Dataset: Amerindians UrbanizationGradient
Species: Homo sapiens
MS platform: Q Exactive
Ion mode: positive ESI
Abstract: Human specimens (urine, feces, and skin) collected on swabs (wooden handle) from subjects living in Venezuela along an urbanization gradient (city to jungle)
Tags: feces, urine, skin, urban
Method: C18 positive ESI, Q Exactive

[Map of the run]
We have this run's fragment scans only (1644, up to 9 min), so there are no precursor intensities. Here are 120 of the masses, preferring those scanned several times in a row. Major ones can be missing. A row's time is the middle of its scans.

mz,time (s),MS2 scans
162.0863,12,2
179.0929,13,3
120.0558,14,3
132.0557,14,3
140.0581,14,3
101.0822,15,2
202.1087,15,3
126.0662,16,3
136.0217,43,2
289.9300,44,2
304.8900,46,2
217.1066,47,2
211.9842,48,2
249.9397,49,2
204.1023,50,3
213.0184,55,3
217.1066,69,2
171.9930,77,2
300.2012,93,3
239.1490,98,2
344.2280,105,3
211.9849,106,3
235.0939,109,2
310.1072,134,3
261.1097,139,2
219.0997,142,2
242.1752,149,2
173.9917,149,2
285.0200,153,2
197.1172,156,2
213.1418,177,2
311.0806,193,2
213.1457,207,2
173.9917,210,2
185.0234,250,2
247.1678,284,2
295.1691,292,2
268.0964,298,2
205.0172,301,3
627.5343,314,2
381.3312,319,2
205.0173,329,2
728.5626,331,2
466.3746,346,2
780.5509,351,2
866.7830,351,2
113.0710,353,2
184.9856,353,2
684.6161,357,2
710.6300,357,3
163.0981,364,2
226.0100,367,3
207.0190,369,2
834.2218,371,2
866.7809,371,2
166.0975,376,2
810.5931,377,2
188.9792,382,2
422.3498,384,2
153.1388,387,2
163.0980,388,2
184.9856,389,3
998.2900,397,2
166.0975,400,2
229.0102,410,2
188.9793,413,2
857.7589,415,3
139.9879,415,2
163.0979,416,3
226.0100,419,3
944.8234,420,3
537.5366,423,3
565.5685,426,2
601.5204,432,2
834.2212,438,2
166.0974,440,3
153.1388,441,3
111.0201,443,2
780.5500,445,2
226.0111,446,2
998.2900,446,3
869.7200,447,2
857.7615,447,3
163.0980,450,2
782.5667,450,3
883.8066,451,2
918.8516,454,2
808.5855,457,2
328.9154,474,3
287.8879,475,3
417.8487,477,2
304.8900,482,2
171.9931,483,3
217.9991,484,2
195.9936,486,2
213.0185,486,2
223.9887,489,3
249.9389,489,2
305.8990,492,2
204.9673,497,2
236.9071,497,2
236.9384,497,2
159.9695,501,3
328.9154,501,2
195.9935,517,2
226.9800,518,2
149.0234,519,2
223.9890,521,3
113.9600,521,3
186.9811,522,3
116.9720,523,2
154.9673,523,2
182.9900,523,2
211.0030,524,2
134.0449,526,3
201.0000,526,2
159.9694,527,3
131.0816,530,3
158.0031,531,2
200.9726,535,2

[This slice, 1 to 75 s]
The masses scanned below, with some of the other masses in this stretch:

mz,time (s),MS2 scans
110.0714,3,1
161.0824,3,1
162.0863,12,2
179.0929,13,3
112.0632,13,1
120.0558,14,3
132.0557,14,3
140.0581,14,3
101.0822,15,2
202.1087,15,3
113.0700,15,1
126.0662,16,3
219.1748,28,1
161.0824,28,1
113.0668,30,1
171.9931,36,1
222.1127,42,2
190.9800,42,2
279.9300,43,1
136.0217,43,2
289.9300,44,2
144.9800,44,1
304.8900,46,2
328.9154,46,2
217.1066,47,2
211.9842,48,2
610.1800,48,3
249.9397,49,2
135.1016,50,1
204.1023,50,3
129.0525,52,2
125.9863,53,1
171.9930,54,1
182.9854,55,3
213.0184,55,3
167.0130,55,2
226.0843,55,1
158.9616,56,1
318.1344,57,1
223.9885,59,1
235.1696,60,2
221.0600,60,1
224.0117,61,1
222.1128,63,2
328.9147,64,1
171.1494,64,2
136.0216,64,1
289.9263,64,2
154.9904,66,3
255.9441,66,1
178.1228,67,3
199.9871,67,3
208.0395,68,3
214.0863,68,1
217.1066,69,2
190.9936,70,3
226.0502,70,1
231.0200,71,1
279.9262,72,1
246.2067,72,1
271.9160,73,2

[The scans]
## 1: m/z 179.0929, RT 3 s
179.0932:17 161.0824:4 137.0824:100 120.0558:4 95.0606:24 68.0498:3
The ion is C8H11N4O+. Estimated probability 1.00.
Assigned peaks: 95.0606 C5H7N2+ loss of C3H4N2O | 137.0824 C6H9N4+ loss of C2H2O | 161.0824 C8H9N4+ loss of H2O | 179.0932 C8H11N4O+ (precursor)

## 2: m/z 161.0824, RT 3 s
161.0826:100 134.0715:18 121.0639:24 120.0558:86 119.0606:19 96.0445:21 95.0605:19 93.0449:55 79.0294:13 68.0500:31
The ion is C8H9N4+. Estimated probability 1.00.
Assigned peaks: 68.0500 C4H6N+ loss of C4H3N3 | 79.0294 C4H3N2+ loss of C4H6N2 | 93.0449 C5H5N2+ loss of C3H4N2 | 95.0605 C5H7N2+ loss of C3H2N2 | 119.0606 C7H7N2+ loss of CH2N2 | 120.0558 C6H6N3+ loss of C2H3N | 121.0639 C6H7N3+• | 134.0715 C7H8N3+ loss of HCN | 161.0826 C8H9N4+ (precursor)

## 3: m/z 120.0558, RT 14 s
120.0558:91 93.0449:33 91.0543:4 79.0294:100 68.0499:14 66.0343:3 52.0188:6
The ion is C6H6N3+. Estimated probability 1.00.
Assigned peaks: 52.0188 C3H2N+ loss of C3H4N2 | 79.0294 C4H3N2+ loss of C2H3N | 93.0449 C5H5N2+ loss of HCN | 120.0558 C6H6N3+ (precursor)

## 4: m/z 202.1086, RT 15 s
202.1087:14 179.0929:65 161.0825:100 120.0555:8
The ion is C10H12N5+. Estimated probability 1.00.
Assigned peaks: 120.0555 C6H6N3+ loss of C4H6N2 | 161.0825 C8H9N4+ loss of C2H3N | 202.1087 C10H12N5+ (precursor)

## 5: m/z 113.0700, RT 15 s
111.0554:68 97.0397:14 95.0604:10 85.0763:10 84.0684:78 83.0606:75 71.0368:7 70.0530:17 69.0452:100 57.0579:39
The ion is C5H9N2O+. Estimated probability 0.96.
Assigned peaks: 69.0452 C3H5N2+ loss of C2H4O | 83.0606 C4H7N2+ loss of CH2O | 85.0763 C4H9N2+ loss of CO | 95.0604 C5H7N2+ loss of H2O | 97.0397 C4H5N2O+ loss of CH4

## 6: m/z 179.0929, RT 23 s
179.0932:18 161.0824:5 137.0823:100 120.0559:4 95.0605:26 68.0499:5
The ion is C8H11N4O+. Estimated probability 1.00.
Assigned peaks: 68.0499 C4H6N+ | 95.0605 C5H7N2+ loss of C3H4N2O | 137.0823 C6H9N4+ loss of C2H2O | 161.0824 C8H9N4+ loss of H2O | 179.0932 C8H11N4O+ (precursor)

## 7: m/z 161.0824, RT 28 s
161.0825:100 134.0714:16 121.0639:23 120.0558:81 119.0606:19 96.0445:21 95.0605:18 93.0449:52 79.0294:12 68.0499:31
The ion is C8H9N4+. Estimated probability 1.00.
Assigned peaks: 68.0499 C4H6N+ loss of C4H3N3 | 79.0294 C4H3N2+ loss of C4H6N2 | 93.0449 C5H5N2+ loss of C3H4N2 | 95.0605 C5H7N2+ loss of C3H2N2 | 119.0606 C7H7N2+ loss of CH2N2 | 120.0558 C6H6N3+ loss of C2H3N | 121.0639 C6H7N3+• | 134.0714 C7H8N3+ loss of HCN | 161.0825 C8H9N4+ (precursor)

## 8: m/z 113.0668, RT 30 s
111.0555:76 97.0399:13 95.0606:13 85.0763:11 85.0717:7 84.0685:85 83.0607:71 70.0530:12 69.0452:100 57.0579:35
No formula scored well. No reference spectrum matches.

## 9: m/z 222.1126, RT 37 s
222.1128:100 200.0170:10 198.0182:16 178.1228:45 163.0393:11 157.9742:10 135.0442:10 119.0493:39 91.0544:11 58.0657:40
The ion is C12H16NO3+. Estimated probability 1.00.
Assigned peaks: 58.0657 C3H8N+ | 91.0544 C7H7+ | 119.0493 C8H7O+ | 135.0442 C8H7O2+ loss of C4H9NO | 163.0393 C9H7O3+ loss of C3H9N | 178.1228 C11H16NO+ loss of CO2 | 222.1128 C12H16NO3+ (precursor)
Chance of each structure for C12H16NO3 [M]+: C[N+](C)(C)CC(=O)c1ccc(C(=O)O)cc1 (in silico), p=0.10 | C[N+](C)(C)C(C(=O)O)C(=O)c1ccccc1 (in silico), p=0.10 | none of these, p=0.80

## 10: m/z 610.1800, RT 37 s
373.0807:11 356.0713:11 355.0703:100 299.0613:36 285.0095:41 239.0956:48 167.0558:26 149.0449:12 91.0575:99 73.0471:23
Likely siloxane background ion. Estimated probability 0.95.

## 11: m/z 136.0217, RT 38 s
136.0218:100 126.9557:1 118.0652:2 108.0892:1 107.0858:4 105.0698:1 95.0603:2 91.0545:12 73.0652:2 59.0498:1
Tentative composition C7H6NS+.

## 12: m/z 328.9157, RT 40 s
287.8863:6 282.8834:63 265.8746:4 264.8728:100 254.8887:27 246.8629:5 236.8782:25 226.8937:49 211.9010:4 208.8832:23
Likely inorganic or metal-containing ion. Estimated probability 0.80.

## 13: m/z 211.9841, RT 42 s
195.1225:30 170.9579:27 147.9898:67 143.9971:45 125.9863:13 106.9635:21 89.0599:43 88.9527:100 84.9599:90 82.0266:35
No formula scored well. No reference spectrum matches.

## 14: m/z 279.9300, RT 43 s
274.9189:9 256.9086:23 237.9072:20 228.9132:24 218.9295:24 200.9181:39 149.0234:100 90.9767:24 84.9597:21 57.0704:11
Likely inorganic or metal-containing ion. Estimated probability 0.80.

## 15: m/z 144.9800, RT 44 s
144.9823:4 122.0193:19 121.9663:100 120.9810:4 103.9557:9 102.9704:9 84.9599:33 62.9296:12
Likely inorganic or metal-containing ion. Estimated probability 0.80.

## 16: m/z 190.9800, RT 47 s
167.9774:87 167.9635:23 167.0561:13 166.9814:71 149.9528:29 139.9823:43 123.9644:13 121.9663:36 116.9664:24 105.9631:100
Likely inorganic or metal-containing ion. Estimated probability 0.80.

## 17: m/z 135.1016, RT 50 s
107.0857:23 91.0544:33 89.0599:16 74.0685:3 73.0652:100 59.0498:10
[M+H]+ of C6H14O3; best candidate, uncertain: 2-(2-Ethoxyethoxy)ethanol, CCOCCOCCO. Estimated probability 0.64. Likely class: Organooxygen compounds. This scan alone may not settle the call.
Assigned peaks: 59.0498 C3H7O+ loss of C3H8O2 | 73.0652 C4H9O+ loss of C2H6O2 | 89.0599 C4H9O2+ loss of C2H6O
Chance of each structure for C6H14O3 [M+H]+: 2-(2-Ethoxyethoxy)ethanol, CCOCCOCCO, p=0.64 | 2-(1-ethoxyethoxy)ethanol, CCOC(C)OCCO, p=0.03 | none of these, p=0.33

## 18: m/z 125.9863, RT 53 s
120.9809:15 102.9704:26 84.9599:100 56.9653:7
Reads as calcium adduct ion (CaC3H4NO2+). Estimated probability 0.65.

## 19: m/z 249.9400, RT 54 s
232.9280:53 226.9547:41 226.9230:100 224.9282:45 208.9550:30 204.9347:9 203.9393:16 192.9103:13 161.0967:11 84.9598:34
Likely inorganic or metal-containing ion. Estimated probability 0.80.

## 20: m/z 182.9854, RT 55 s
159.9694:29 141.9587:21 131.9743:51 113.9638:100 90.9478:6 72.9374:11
Likely inorganic or metal-containing ion. Estimated probability 0.80.

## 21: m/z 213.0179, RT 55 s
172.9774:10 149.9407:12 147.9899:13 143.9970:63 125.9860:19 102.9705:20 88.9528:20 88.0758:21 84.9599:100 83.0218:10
Likely inorganic or metal-containing ion. This scan alone may not settle the call. Estimated probability 0.77.

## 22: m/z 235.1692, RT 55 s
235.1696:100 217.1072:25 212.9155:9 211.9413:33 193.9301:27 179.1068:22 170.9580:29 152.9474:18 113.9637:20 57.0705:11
Tentative composition C15H23O2+. This scan alone may not settle the call. Much of the strong signal is not assigned to this ion.

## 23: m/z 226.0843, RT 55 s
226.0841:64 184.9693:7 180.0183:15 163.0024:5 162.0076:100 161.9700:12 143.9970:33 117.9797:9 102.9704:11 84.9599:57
Reads as calcium adduct ion (CaC5H18N2O5+). Estimated probability 0.52.

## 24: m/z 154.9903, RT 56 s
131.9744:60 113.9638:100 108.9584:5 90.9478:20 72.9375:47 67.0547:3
Likely inorganic or metal-containing ion. Estimated probability 0.80.

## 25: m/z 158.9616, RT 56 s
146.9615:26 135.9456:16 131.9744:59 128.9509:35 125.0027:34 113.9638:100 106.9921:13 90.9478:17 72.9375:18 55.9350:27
Likely salt cluster ion. Estimated probability 0.80.

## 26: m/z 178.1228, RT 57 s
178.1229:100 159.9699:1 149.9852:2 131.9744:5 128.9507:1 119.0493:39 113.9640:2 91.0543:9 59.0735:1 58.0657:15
The ion is C11H16NO+. This scan alone may not settle the call. Estimated probability 0.98.
Assigned peaks: 58.0657 C3H8N+ | 91.0543 C7H7+ loss of C4H9NO | 119.0493 C8H7O+ loss of C3H9N | 178.1229 C11H16NO+ (precursor)

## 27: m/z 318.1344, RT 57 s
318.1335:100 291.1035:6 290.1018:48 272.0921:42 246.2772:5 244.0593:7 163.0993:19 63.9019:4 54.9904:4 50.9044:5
Ion C17H20NO5+, likely [M+H]+ of C17H19NO5; structure open. Estimated probability 0.84.
Assigned peaks: 163.0993 C10H13NO+• | 244.0593 C13H10NO4+ loss of C4H10O | 272.0921 C15H14NO4+ loss of C2H6O | 290.1018 C15H16NO5+ loss of C2H4 | 318.1335 C17H20NO5+ (precursor)

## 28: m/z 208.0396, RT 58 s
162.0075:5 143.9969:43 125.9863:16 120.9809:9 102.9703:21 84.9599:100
Reads as calcium adduct ion (CaC7H10N3O2+). Estimated probability 0.80.

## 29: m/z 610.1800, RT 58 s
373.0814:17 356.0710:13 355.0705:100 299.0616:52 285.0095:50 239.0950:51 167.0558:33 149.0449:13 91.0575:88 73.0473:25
Likely siloxane background ion. Estimated probability 0.95.

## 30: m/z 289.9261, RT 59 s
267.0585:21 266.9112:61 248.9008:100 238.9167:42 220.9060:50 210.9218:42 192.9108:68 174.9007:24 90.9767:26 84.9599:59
Likely inorganic or metal-containing ion. Estimated probability 0.80.

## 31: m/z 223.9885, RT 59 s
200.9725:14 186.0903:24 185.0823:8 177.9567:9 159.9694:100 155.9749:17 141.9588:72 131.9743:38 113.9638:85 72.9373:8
Likely inorganic or metal-containing ion. Estimated probability 0.80.

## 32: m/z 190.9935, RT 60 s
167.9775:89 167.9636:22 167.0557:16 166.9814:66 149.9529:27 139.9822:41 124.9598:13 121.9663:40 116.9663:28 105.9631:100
Likely inorganic or metal-containing ion. Estimated probability 0.80.

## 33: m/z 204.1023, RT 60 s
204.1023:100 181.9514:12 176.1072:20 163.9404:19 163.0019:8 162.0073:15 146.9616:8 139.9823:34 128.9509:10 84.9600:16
Tentative composition C12H14NO2+. This spectrum alone may not be enough to confirm it.

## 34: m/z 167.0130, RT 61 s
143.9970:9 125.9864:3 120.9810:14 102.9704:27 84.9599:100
Likely inorganic or metal-containing ion. Estimated probability 0.80.

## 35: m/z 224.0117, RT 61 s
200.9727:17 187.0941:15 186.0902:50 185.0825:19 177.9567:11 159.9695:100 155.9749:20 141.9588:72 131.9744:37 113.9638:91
Likely inorganic or metal-containing ion. Estimated probability 0.80.

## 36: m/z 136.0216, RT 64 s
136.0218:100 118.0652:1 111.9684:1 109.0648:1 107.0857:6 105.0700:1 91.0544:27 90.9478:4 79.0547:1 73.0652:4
Tentative composition C7H6NS+.

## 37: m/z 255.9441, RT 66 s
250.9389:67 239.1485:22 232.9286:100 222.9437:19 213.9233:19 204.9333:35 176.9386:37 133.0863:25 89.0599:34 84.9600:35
Likely inorganic or metal-containing ion. Estimated probability 0.80.

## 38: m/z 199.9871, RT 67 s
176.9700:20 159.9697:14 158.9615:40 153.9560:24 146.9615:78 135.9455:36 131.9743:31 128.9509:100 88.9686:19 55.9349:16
Likely inorganic or metal-containing ion. Estimated probability 0.80.

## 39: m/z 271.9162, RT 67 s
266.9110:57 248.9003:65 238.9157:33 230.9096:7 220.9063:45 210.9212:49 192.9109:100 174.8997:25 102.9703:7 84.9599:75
Likely inorganic or metal-containing ion. Estimated probability 0.80.

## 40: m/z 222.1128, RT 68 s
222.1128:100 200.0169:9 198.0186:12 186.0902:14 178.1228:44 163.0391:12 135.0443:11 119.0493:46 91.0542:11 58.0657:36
The ion is C12H16NO3+. Estimated probability 1.00.
Assigned peaks: 58.0657 C3H8N+ | 91.0542 C7H7+ | 119.0493 C8H7O+ | 135.0443 C8H7O2+ loss of C4H9NO | 163.0391 C9H7O3+ loss of C3H9N | 178.1228 C11H16NO+ loss of CO2 | 222.1128 C12H16NO3+ (precursor)
Chance of each structure for C12H16NO3 [M]+: C[N+](C)(C)CC(=O)c1ccc(C(=O)O)cc1 (in silico), p=0.10 | C[N+](C)(C)C(C(=O)O)C(=O)c1ccccc1 (in silico), p=0.10 | none of these, p=0.80

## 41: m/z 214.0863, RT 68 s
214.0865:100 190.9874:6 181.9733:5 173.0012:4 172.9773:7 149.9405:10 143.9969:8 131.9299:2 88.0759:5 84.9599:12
Tentative composition C13H12NO2+. Another ion of the same compound would help confirm this.

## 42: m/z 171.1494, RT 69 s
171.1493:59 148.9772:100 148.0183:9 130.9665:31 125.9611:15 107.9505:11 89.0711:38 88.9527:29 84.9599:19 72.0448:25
Tentative composition C9H19N2O+. Much of the strong signal is not assigned to this ion.

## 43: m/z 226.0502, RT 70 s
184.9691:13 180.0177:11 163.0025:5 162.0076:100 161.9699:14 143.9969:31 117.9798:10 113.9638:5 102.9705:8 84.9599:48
Reads as calcium adduct ion (CaC7H12N3O3+). Estimated probability 0.79.

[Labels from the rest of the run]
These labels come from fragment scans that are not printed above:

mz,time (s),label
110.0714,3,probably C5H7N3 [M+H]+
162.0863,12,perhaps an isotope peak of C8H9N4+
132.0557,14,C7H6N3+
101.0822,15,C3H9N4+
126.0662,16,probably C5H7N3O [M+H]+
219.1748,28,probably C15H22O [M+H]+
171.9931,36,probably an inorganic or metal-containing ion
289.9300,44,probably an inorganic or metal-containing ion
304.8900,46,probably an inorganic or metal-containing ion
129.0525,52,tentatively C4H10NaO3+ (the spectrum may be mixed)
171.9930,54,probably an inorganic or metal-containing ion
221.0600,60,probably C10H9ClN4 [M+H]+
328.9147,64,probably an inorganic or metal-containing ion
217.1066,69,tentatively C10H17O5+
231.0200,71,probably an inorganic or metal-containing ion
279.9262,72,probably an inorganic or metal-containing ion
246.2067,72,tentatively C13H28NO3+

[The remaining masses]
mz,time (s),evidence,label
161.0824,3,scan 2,C8H9N4+
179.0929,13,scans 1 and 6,C8H11N4O+
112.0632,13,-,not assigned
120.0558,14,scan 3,C6H6N3+
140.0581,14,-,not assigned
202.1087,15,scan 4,C10H12N5+
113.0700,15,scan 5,C5H9N2O+
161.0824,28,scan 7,C8H9N4+
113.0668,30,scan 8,not assigned
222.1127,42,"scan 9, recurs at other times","C12H16NO3+ (perhaps background, or a peak's tail)"
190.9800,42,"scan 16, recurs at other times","probably an inorganic or metal-containing ion (perhaps background, or a peak's tail)"
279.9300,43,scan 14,probably an inorganic or metal-containing ion
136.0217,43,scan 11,tentatively C7H6NS+
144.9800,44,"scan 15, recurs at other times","probably an inorganic or metal-containing ion (perhaps background, or a peak's tail)"
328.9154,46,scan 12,probably an inorganic or metal-containing ion
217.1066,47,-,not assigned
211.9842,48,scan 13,not assigned
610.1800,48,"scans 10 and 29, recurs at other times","probably a siloxane background ion (perhaps background, or a peak's tail)"
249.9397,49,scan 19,probably an inorganic or metal-containing ion
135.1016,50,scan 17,"tentatively 2-(2-Ethoxyethoxy)ethanol, C6H14O3 [M+H]+, usually a lab contaminant"
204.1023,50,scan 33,tentatively C12H14NO2+
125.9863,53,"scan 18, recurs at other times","probably a calcium adduct ion (perhaps background, or a peak's tail)"
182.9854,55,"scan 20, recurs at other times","probably an inorganic or metal-containing ion (perhaps background, or a peak's tail)"
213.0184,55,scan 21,probably an inorganic or metal-containing ion
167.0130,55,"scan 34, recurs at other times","probably an inorganic or metal-containing ion (perhaps background, or a peak's tail)"
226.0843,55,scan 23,probably a calcium adduct ion
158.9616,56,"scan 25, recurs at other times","probably a salt cluster ion (perhaps background, or a peak's tail)"
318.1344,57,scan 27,probably C17H19NO5 [M+H]+
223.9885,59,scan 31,probably an inorganic or metal-containing ion
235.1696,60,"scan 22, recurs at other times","tentatively C15H23O2+ (the spectrum may be mixed) (perhaps background, or a peak's tail)"
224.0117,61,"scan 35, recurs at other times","probably an inorganic or metal-containing ion (perhaps background, or a peak's tail)"
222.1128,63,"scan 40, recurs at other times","C12H16NO3+ (perhaps background, or a peak's tail)"
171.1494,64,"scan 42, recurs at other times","tentatively C9H19N2O+ (the spectrum may be mixed) (perhaps background, or a peak's tail)"
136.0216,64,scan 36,tentatively C7H6NS+
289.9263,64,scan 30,probably an inorganic or metal-containing ion
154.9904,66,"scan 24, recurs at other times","probably an inorganic or metal-containing ion (perhaps background, or a peak's tail)"
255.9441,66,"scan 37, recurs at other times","probably an inorganic or metal-containing ion (perhaps background, or a peak's tail)"
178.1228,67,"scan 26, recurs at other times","probably C11H16NO+ (perhaps background, or a peak's tail)"
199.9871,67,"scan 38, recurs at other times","probably an inorganic or metal-containing ion (perhaps background, or a peak's tail)"
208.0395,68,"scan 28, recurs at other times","probably a calcium adduct ion (perhaps background, or a peak's tail)"
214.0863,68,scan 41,tentatively C13H12NO2+
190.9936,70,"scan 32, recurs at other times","probably an inorganic or metal-containing ion (perhaps background, or a peak's tail)"
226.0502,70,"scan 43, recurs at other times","probably a calcium adduct ion (perhaps background, or a peak's tail)"
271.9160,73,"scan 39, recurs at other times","probably an inorganic or metal-containing ion (perhaps background, or a peak's tail)"